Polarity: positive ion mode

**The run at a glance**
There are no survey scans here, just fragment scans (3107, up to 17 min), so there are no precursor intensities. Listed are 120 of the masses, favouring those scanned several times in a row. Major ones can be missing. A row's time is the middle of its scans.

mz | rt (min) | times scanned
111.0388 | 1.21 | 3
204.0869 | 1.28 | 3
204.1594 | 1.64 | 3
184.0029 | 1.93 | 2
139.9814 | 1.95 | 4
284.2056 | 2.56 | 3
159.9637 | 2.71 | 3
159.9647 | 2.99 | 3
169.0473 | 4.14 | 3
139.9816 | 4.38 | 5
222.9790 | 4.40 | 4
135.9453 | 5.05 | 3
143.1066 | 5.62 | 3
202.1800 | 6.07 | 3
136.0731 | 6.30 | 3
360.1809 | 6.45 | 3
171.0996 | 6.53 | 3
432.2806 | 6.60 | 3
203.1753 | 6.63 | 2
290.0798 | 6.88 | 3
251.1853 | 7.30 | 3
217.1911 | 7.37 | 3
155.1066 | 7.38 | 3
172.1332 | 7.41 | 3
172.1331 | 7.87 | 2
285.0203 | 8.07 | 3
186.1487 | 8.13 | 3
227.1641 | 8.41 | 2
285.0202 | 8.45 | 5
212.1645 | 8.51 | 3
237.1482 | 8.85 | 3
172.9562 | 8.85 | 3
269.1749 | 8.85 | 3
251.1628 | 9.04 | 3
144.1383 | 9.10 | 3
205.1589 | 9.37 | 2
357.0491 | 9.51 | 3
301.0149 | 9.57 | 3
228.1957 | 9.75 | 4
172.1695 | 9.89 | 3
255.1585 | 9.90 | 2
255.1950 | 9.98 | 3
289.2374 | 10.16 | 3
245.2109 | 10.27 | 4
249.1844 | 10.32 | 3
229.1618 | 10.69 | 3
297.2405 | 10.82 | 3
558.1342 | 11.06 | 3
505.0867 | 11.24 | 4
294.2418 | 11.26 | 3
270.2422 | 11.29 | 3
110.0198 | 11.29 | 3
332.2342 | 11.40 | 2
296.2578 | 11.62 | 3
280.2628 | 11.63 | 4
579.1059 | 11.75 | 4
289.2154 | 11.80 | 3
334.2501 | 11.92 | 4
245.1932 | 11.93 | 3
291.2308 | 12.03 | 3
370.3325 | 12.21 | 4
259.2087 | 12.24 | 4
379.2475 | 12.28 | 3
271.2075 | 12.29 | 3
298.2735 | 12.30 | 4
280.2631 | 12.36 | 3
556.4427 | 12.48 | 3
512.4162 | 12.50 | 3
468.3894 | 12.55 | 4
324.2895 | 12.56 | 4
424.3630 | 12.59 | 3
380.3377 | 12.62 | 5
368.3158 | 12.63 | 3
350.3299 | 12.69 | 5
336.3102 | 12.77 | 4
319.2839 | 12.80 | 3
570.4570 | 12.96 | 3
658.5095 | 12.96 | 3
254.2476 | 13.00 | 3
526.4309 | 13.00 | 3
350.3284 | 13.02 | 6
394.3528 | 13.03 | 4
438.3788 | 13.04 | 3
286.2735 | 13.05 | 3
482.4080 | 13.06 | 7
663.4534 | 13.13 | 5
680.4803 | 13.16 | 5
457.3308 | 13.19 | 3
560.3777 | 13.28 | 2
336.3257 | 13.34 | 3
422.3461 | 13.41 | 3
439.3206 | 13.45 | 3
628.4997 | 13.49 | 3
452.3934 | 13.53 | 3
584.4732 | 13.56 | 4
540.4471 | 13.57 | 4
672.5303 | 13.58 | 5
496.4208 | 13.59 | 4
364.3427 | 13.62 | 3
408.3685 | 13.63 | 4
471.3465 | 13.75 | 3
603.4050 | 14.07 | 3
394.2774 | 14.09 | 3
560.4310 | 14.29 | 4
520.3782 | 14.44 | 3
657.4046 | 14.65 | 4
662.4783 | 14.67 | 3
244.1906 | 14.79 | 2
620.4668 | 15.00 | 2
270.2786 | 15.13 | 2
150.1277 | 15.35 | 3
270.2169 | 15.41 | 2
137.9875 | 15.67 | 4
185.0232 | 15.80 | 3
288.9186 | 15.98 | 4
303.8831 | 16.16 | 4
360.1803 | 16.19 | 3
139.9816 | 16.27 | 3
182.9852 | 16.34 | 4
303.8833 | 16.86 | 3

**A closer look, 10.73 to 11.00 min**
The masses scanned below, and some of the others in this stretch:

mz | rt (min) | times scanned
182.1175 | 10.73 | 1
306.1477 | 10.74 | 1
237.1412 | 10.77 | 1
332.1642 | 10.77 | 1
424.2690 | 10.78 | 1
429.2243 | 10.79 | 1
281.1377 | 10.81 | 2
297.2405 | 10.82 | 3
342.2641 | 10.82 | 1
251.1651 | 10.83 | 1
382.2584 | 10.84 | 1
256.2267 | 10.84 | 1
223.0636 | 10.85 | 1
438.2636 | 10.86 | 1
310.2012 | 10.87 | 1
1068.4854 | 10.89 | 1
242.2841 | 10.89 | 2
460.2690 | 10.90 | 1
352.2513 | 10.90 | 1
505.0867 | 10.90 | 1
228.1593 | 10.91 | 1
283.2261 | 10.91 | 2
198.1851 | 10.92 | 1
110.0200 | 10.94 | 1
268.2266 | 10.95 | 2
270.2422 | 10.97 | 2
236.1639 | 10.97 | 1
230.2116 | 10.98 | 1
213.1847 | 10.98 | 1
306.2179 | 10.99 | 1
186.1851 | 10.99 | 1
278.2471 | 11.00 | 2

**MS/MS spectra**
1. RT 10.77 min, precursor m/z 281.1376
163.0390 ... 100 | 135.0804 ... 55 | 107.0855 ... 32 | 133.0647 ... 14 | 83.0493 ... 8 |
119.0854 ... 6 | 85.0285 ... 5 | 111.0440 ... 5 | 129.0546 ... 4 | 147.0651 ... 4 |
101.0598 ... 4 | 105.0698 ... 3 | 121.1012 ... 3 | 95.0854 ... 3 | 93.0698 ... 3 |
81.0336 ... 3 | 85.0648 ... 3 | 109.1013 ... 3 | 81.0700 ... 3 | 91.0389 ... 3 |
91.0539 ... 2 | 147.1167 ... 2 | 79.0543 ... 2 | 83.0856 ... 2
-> Tentative composition C15H21O5+.
Fragment ions: 83.0493: C5H7O+ | 85.0285: C4H5O2+ | 107.0855: C8H11+ | 111.0440: C6H7O2+ | 119.0854: C9H11+ | 129.0546: C6H9O3+ | 133.0647: C9H9O+ | 135.0804: C9H11O+ | 163.0390: C9H7O3+

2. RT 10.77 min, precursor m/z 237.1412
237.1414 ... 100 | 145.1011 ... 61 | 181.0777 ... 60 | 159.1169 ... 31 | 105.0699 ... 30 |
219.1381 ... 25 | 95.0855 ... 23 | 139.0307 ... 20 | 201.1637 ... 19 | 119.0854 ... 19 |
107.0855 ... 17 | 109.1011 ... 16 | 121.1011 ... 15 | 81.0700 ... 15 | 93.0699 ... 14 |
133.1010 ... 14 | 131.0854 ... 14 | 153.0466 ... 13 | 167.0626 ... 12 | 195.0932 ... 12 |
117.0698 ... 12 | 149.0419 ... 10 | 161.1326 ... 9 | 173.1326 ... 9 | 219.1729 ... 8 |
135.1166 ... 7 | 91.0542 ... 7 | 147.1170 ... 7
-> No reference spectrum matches. No formula scored well. Mass differences fit HCl to 201.1637, C3H6 to 195.0932, C4H8 to 181.0777. Low-mass fragments fit 173.1326 C13H17+, 161.1326 C12H17+, 159.1169 C12H15+, 147.1170 C11H15+, 145.1011 C11H13+, 135.1166 C10H15+, 133.1010 C10H13+, 131.0854 C10H11+, 121.1011 C9H13+, 119.0854 C9H11+, 117.0698 C9H9+, 109.1011 C8H13+, 107.0855 C8H11+, 105.0699 C8H9+, 95.0855 C7H11+, 93.0699 C7H9+, 91.0542 C7H7+, 81.0700 C6H9+.

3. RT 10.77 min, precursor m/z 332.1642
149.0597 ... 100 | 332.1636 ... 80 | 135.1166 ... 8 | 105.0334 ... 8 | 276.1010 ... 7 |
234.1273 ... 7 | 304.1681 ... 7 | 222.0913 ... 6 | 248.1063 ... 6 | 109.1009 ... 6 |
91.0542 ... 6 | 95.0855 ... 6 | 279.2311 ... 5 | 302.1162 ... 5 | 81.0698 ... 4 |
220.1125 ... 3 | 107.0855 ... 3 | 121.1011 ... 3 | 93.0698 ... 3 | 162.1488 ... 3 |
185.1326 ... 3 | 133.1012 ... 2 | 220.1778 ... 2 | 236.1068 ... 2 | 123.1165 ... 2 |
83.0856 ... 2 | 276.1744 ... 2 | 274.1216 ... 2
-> Tentative composition C22H22NO2+.
Fragment ions: 81.0698: C6H9+ | 91.0542: C7H7+ | 95.0855: C7H11+ | 105.0334: C7H5O+ | 109.1009: C8H13+ | 135.1166: C10H15+ | 149.0597: C9H9O2+ | 222.0913: C15H12NO+ | 234.1273: C17H16N+ (C5H6O2 lost) | 248.1063: C17H14NO+ (C5H8O lost) | 276.1010: C18H14NO2+ (C4H8 lost) | 302.1162: C20H16NO2+ (C2H6 lost) | 304.1681: C21H22NO+ (CO lost) | 332.1636: C22H22NO2+ (precursor)

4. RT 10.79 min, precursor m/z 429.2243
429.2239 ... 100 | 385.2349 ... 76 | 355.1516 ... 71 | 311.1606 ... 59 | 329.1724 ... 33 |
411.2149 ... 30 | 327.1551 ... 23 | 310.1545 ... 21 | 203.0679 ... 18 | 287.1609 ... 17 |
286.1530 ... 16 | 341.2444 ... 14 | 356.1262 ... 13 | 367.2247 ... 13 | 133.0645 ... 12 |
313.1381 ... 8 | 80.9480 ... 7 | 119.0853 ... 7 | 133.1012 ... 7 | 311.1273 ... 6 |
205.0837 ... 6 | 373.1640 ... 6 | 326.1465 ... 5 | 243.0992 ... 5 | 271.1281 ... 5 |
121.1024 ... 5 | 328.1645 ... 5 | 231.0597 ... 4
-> Ion C23H34NaO6+, likely [M+Na]+ of C23H34O6; structure open. Another ion of the same compound would help confirm this.
Fragment ions: 119.0853: C9H11+ | 133.0645: C9H9O+ | 133.1012: C10H13+ | 203.0679: C10H12NaO3+ | 205.0837: C10H14NaO3+ | 243.0992: C13H16NaO3+ | 286.1530: C16H23NaO3+• | 287.1609: C16H24NaO3+ | 310.1545: C18H23NaO3+• | 311.1606: C18H24NaO3+ | 327.1551: C18H24NaO4+ | 329.1724: C18H26NaO4+ | 341.2444: C21H34NaO2+ (C2O4 lost) | 355.1516: C19H24NaO5+ (C4H10O lost) | 367.2247: C22H32NaO3+ (CH2O3 lost) | 373.1640: C19H26NaO6+ (C4H8 lost) | 385.2349: C22H34NaO4+ (CO2 lost) | 411.2149: C23H32NaO5+ (H2O lost) | 429.2239: C23H34NaO6+ (precursor)

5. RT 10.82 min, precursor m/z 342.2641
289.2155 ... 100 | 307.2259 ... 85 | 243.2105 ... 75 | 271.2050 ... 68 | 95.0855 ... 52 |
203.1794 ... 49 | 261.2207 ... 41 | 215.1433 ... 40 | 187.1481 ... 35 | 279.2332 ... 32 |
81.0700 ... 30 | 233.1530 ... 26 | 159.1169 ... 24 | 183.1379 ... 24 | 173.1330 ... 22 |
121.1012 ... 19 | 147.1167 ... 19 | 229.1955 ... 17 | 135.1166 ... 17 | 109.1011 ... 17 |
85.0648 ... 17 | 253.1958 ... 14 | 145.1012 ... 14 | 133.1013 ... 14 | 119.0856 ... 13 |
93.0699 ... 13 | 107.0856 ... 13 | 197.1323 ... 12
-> Composition C19H36NO4+; not identified further.
Fragment ions: 81.0700: C6H9+ | 85.0648: C5H9O+ | 93.0699: C7H9+ | 95.0855: C7H11+ | 107.0856: C8H11+ | 109.1011: C8H13+ | 119.0856: C9H11+ | 121.1012: C9H13+ | 133.1013: C10H13+ | 135.1166: C10H15+ | 145.1012: C11H13+ | 147.1167: C11H15+ | 159.1169: C12H15+ | 173.1330: C13H17+ | 183.1379: C11H19O2+ | 187.1481: C14H19+ | 229.1955: C17H25+ | 243.2105: C18H27+ | 253.1958: C19H25+ | 261.2207: C18H29O+ | 271.2050: C19H27O+ | 279.2332: C18H31O2+ (CH5NO2 lost) | 289.2155: C19H29O2+ (2 H2O + NH3 lost) | 307.2259: C19H31O3+ (H2O + NH3 lost)

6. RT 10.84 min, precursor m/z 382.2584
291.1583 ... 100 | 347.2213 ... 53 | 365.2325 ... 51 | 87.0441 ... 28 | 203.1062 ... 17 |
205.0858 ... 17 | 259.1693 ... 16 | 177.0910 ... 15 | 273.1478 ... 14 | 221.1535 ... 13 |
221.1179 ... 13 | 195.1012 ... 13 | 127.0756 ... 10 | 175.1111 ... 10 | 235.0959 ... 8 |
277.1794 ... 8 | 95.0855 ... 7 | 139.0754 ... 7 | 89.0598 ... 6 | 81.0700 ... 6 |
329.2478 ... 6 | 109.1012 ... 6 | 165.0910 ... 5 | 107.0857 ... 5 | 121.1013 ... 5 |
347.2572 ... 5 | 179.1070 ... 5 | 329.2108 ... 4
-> Ion C21H36NO5+, likely [M+NH4]+ of C21H32O5; structure open.
Structure candidates for C21H32O5 [M+NH4]+, most likely first: 5% CCC(C)C(=O)C1=C(O)C(O)(C(=O)CCC(C)C)C(CC=C(C)C)C1=O | 4% CCC(C)C(=O)C1C(=O)C(CC=C(C)C)C(O)C(O)(CC=C(C)C)C1=O | 4% CC(C)=CCC1C(=O)C(C(=O)CC(C)C)=C(O)C1(O)C(=O)CCC(C)C | 4% CC(C)=CCC1=C(O)C(C(=O)CC(C)C)=C(O)C(O)(CC=C(C)C)C1O | 83% something else
Fragment ions: 81.0700: C6H9+ | 87.0441: C4H7O2+ | 95.0855: C7H11+ | 107.0857: C8H11+ | 109.1012: C8H13+ | 121.1013: C9H13+ | 127.0756: C7H11O2+ | 139.0754: C8H11O2+ | 165.0910: C10H13O2+ | 175.1111: C12H15O+ | 177.0910: C11H13O2+ | 179.1070: C11H15O2+ | 195.1012: C11H15O3+ | 203.1062: C13H15O2+ | 205.0858: C12H13O3+ | 221.1179: C13H17O3+ | 221.1535: C14H21O2+ | 277.1794: C17H25O3+ | 329.2108: C21H29O3+ (2 H2O + NH3 lost) | 347.2213: C21H31O4+ (H2O + NH3 lost) | 365.2325: C21H33O5+ (NH3 lost)

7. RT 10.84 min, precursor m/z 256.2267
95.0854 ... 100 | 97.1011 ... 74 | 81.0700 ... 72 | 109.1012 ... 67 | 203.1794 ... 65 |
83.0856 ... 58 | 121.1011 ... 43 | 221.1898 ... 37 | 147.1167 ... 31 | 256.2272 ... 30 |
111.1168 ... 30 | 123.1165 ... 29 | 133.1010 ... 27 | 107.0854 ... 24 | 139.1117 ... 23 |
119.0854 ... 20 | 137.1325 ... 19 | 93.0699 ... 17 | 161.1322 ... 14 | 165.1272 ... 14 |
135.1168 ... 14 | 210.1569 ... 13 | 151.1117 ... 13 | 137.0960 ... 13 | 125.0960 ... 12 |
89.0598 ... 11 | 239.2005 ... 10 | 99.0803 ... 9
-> Composition C15H30NO2+; not identified further.
Fragment ions: 81.0700: C6H9+ | 83.0856: C6H11+ | 93.0699: C7H9+ | 95.0854: C7H11+ | 97.1011: C7H13+ | 99.0803: C6H11O+ | 107.0854: C8H11+ | 109.1012: C8H13+ | 111.1168: C8H15+ | 119.0854: C9H11+ | 121.1011: C9H13+ | 123.1165: C9H15+ | 125.0960: C8H13O+ | 133.1010: C10H13+ | 135.1168: C10H15+ | 137.0960: C9H13O+ | 137.1325: C10H17+ | 139.1117: C9H15O+ | 161.1322: C12H17+ | 203.1794: C15H23+ (2 H2O + NH3 lost) | 221.1898: C15H25O+ (H2O + NH3 lost) | 239.2005: C15H27O2+ (NH3 lost) | 256.2272: C15H30NO2+ (precursor)

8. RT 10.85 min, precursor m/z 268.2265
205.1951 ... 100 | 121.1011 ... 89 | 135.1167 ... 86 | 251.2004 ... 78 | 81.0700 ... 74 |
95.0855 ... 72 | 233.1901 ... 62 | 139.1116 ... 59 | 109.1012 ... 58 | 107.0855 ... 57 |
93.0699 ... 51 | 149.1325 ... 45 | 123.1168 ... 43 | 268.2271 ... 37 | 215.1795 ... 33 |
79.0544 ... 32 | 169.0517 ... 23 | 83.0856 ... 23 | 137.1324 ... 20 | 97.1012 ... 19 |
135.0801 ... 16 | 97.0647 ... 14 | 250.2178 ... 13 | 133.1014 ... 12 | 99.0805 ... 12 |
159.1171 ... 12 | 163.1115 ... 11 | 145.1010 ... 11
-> Composition C16H30NO2+; not identified further.
Fragment ions: 79.0544: C6H7+ | 81.0700: C6H9+ | 83.0856: C6H11+ | 93.0699: C7H9+ | 95.0855: C7H11+ | 97.0647: C6H9O+ | 97.1012: C7H13+ | 99.0805: C6H11O+ | 107.0855: C8H11+ | 109.1012: C8H13+ | 121.1011: C9H13+ | 123.1168: C9H15+ | 133.1014: C10H13+ | 135.0801: C9H11O+ | 135.1167: C10H15+ | 137.1324: C10H17+ | 139.1116: C9H15O+ | 145.1010: C11H13+ | 149.1325: C11H17+ | 205.1951: C15H25+ (CH5NO2 lost) | 215.1795: C16H23+ (2 H2O + NH3 lost) | 233.1901: C16H25O+ (H2O + NH3 lost) | 250.2178: C16H28NO+ (H2O lost) | 251.2004: C16H27O2+ (NH3 lost) | 268.2271: C16H30NO2+ (precursor)

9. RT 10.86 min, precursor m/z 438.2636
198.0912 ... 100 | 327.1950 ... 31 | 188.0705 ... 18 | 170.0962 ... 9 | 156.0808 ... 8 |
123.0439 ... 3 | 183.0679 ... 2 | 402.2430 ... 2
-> Tentative composition C27H36NO4+.
Fragment ions: 156.0808: C11H10N+ | 170.0962: C12H12N+ | 188.0705: C11H10NO2+ | 198.0912: C13H12NO+ | 327.1950: C21H27O3+

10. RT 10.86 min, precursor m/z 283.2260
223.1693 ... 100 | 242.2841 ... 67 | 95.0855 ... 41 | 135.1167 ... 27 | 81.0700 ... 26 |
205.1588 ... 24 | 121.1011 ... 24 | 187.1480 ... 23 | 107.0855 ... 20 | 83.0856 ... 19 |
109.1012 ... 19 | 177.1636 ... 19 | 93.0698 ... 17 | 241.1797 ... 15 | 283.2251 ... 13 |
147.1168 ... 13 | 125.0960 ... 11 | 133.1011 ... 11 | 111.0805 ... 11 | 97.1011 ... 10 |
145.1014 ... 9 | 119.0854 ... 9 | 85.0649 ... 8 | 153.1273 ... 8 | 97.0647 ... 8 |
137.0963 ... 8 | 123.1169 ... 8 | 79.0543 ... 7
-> Composition C17H31O3+; not identified further.
Fragment ions: 79.0543: C6H7+ | 81.0700: C6H9+ | 83.0856: C6H11+ | 85.0649: C5H9O+ | 93.0698: C7H9+ | 95.0855: C7H11+ | 97.0647: C6H9O+ | 97.1011: C7H13+ | 107.0855: C8H11+ | 109.1012: C8H13+ | 111.0805: C7H11O+ | 119.0854: C9H11+ | 121.1011: C9H13+ | 123.1169: C9H15+ | 125.0960: C8H13O+ | 133.1011: C10H13+ | 135.1167: C10H15+ | 137.0963: C9H13O+ | 145.1014: C11H13+ | 147.1168: C11H15+ | 153.1273: C10H17O+ | 177.1636: C13H21+ | 187.1480: C14H19+ | 205.1588: C14H21O+ | 223.1693: C14H23O2+ (C3H8O lost) | 241.1797: C14H25O3+ (C3H6 lost) | 283.2251: C17H31O3+ (precursor)

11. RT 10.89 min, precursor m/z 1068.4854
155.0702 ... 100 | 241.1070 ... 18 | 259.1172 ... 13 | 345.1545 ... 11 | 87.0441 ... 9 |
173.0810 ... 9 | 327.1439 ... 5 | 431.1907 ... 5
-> Ion C48H78NO25+, likely [M+NH4]+ of C48H74O25; structure open. Likely class: Carboxylic acids and derivatives.
Structure candidates for C48H74O25 [M+NH4]+, most likely first: 21% CC(O)CC(=O)OC(C)CC(=O)OC(C)CC(=O)OC(C)CC(=O)OC(C)CC(=O)OC(C)CC(=O)OC(C)CC(=O)OC(C)CC(=O)OC(C)CC(=O)OC(C)CC(=O)OC(C)CC(=O)OC(C)CC(=O)O (in silico) | 79% something else
Fragment ions: 87.0441: C4H7O2+ | 155.0702: C8H11O3+ | 173.0810: C8H13O4+ | 241.1070: C12H17O5+ | 259.1172: C12H19O6+ | 327.1439: C16H23O7+ | 345.1545: C16H25O8+ | 431.1907: C20H31O10+

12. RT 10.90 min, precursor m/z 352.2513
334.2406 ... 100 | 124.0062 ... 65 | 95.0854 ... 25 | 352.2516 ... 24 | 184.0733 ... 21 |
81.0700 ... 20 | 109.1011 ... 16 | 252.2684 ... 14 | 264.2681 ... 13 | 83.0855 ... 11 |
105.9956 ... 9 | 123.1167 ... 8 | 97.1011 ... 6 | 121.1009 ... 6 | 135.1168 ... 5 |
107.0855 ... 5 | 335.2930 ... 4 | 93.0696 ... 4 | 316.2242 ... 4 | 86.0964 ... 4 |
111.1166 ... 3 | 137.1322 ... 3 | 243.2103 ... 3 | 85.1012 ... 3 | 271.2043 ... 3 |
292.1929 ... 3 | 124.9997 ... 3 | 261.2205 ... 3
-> Ion C17H38NO4S+, likely [M+H]+ of C17H37NO4S; structure open. Likely class: Organic sulfonic acids and derivatives.
Fragment ions: 81.0700: C6H9+ | 83.0855: C6H11+ | 93.0696: C7H9+ | 95.0854: C7H11+ | 97.1011: C7H13+ | 105.9956: C2H4NO2S+ | 107.0855: C8H11+ | 109.1011: C8H13+ | 121.1009: C9H13+ | 123.1167: C9H15+ | 124.0062: C2H6NO3S+ | 135.1168: C10H15+ | 252.2684: C17H34N+ | 334.2406: C17H36NO3S+ (H2O lost) | 352.2516: C17H38NO4S+ (precursor)

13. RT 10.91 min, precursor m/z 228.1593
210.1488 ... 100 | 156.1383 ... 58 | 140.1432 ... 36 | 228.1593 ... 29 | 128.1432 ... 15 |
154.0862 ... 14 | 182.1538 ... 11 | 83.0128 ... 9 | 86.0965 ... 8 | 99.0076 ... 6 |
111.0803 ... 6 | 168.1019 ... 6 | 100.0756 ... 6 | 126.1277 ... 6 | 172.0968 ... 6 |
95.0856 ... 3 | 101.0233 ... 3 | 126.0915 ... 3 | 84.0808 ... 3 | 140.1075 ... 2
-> Ion C12H22NO3+, likely [M+H]+ of C12H21NO3; structure open.
Fragment ions: 83.0128: C4H3O2+ | 86.0965: C5H12N+ | 99.0076: C4H3O3+ | 100.0756: C5H10NO+ | 111.0803: C7H11O+ | 126.1277: C8H16N+ | 128.1432: C8H18N+ | 140.1432: C9H18N+ (C3H4O3 lost) | 154.0862: C8H12NO2+ (C4H10O lost) | 156.1383: C9H18NO+ (C3H4O2 lost) | 168.1019: C9H14NO2+ (C3H8O lost) | 172.0968: C8H14NO3+ (C4H8 lost) | 182.1538: C11H20NO+ (CH2O2 lost) | 210.1488: C12H20NO2+ (H2O lost) | 228.1593: C12H22NO3+ (precursor)

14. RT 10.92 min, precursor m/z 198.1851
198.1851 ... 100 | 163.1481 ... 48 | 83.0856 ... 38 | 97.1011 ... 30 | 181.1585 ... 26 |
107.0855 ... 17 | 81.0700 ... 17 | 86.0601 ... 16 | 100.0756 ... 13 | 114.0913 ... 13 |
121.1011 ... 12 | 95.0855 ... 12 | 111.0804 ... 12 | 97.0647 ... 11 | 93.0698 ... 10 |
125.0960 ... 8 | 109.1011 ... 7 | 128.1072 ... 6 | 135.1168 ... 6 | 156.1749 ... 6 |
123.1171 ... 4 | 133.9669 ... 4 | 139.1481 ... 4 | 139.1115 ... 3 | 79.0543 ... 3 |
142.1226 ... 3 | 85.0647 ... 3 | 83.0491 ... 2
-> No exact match. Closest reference: 3-hydroxylauric acid, CCCCCCCCCC(O)CC(=O)O ([M+H-H2O]+ 199.1693), shifted by -0.9840 (+HN -O). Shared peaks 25, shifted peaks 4. Ion formula C12H24NO+. Most simply O replaced by NH (such as acid to amide), position undetermined.
Fragment ions: 79.0543: C6H7+ | 81.0700: C6H9+ | 83.0491: C5H7O+ | 83.0856: C6H11+ | 85.0647: C5H9O+ | 86.0601: C4H8NO+ | 93.0698: C7H9+ | 95.0855: C7H11+ | 97.0647: C6H9O+ | 97.1011: C7H13+ | 100.0756: C5H10NO+ (C7H14 lost) | 107.0855: C8H11+ | 109.1011: C8H13+ (C4H11NO lost) | 111.0804: C7H11O+ (C5H13N lost) | 114.0913: C6H12NO+ (C6H12 lost) | 121.1011: C9H13+ | 123.1171: C9H15+ (C3H9NO lost) | 125.0960: C8H13O+ (C4H11N lost) | 128.1072: C7H14NO+ (C5H10 lost) | 135.1168: C10H15+ | 139.1115: C9H15O+ (C3H9N lost) | 139.1481: C10H19+ (C2H5NO lost) | 142.1226: C8H16NO+ (C4H8 lost) | 163.1481: C12H19+ (H2O + NH3 lost) | 181.1585: C12H21O+ (NH3 lost) | 198.1851: C12H24NO+ (precursor)

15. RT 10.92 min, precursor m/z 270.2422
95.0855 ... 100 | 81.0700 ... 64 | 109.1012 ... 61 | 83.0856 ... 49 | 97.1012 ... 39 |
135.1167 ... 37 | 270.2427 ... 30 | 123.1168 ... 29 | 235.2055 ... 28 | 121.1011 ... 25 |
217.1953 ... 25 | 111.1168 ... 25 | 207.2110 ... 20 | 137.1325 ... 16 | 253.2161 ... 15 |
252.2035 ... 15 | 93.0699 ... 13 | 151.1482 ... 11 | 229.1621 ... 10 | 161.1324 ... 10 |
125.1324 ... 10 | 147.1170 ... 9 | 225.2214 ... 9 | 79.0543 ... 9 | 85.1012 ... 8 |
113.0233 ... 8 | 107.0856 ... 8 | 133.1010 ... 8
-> Composition C16H32NO2+; not identified further.
Fragment ions: 79.0543: C6H7+ | 81.0700: C6H9+ | 83.0856: C6H11+ | 85.1012: C6H13+ | 93.0699: C7H9+ | 95.0855: C7H11+ | 97.1012: C7H13+ | 107.0856: C8H11+ | 109.1012: C8H13+ | 111.1168: C8H15+ | 121.1011: C9H13+ | 123.1168: C9H15+ | 125.1324: C9H17+ | 133.1010: C10H13+ | 135.1167: C10H15+ | 137.1325: C10H17+ | 147.1170: C11H15+ | 151.1482: C11H19+ | 207.2110: C15H27+ (CH5NO2 lost) | 217.1953: C16H25+ (2 H2O + NH3 lost) | 225.2214: C15H29O+ (CH3NO lost) | 235.2055: C16H27O+ (H2O + NH3 lost) | 253.2161: C16H29O2+ (NH3 lost) | 270.2427: C16H32NO2+ (precursor)

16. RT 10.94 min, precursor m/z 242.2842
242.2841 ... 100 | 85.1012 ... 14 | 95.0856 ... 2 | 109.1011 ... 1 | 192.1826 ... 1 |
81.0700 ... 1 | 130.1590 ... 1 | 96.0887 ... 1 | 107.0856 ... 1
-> Composition C16H36N+; not identified further. Likely class: Organonitrogen compounds.
Fragment ions: 85.1012: C6H13+ | 130.1590: C8H20N+ | 242.2841: C16H36N+ (precursor)

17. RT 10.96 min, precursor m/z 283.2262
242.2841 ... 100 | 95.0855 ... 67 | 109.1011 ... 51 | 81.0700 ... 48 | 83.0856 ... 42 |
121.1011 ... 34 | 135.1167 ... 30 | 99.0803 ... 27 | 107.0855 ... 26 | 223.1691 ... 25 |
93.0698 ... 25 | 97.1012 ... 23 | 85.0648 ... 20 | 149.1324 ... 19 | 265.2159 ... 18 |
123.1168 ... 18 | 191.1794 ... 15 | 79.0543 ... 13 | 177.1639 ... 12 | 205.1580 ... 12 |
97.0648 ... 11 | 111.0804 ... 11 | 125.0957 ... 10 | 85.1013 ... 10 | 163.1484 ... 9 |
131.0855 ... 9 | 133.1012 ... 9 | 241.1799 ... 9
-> Tentative composition C17H31O3+. A better scan would help confirm this.
Fragment ions: 79.0543: C6H7+ | 81.0700: C6H9+ | 83.0856: C6H11+ | 85.0648: C5H9O+ | 85.1013: C6H13+ | 93.0698: C7H9+ | 95.0855: C7H11+ | 97.0648: C6H9O+ | 97.1012: C7H13+ | 99.0803: C6H11O+ | 107.0855: C8H11+ | 109.1011: C8H13+ | 111.0804: C7H11O+ | 121.1011: C9H13+ | 123.1168: C9H15+ | 125.0957: C8H13O+ | 131.0855: C10H11+ | 133.1012: C10H13+ | 135.1167: C10H15+ | 149.1324: C11H17+ | 163.1484: C12H19+ | 177.1639: C13H21+ | 191.1794: C14H23+ (C3H8O3 lost) | 205.1580: C14H21O+ | 223.1691: C14H23O2+ (C3H8O lost) | 241.1799: C14H25O3+ (C3H6 lost) | 265.2159: C17H29O2+ (H2O lost)

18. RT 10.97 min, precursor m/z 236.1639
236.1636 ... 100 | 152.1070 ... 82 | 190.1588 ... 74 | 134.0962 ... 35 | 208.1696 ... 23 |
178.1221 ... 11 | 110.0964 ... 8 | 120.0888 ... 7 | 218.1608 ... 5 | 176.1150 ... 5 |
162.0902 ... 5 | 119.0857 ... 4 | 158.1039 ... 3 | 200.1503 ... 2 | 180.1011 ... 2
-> Ion C14H22NO2+, likely [M+H]+ of C14H21NO2; structure open.
Fragment ions: 110.0964: C7H12N+ | 119.0857: C9H11+ | 134.0962: C9H12N+ | 152.1070: C9H14NO+ (C5H8O lost) | 178.1221: C11H16NO+ (C3H6O lost) | 190.1588: C13H20N+ (CH2O2 lost) | 208.1696: C13H22NO+ (CO lost) | 236.1636: C14H22NO2+ (precursor)

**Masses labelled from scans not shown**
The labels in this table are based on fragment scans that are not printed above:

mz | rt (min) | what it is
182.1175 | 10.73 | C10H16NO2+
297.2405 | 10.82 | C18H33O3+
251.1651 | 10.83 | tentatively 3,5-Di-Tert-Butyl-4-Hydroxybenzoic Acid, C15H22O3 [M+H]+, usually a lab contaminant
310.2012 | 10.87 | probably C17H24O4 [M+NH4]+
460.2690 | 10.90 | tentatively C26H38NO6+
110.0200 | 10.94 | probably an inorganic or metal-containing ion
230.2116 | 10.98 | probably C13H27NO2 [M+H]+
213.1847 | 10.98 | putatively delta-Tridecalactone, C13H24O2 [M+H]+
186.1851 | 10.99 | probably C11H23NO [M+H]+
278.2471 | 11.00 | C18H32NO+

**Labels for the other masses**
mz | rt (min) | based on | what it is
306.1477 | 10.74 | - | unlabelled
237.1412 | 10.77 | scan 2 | unlabelled
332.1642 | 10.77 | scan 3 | tentatively C22H22NO2+
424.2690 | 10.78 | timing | probably [M+NH4]+ of the molecule that gives 429.2243 (C23H34O6)
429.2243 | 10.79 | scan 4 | probably C23H34O6 [M+Na]+
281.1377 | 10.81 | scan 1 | tentatively C15H21O5+
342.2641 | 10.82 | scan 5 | C19H36NO4+
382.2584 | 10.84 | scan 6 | probably C21H32O5 [M+NH4]+
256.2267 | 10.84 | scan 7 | C15H30NO2+
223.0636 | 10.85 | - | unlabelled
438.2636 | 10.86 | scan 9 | tentatively C27H36NO4+
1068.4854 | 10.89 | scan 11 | probably C48H74O25 [M+NH4]+
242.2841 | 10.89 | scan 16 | C16H36N+
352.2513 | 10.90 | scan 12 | probably C17H37NO4S [M+H]+
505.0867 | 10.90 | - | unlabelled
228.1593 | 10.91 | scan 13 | probably C12H21NO3 [M+H]+
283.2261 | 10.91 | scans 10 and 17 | C17H31O3+
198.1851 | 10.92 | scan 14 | C12H24NO+
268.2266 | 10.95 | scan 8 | C16H30NO2+
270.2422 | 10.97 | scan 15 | C16H32NO2+
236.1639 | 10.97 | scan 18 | probably C14H21NO2 [M+H]+
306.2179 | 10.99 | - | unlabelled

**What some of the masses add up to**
- At 10.79 min, 2 masses probably come from one molecule, C23H34O6: 429.2243 [M+Na]+ and 424.2690 [M+NH4]+.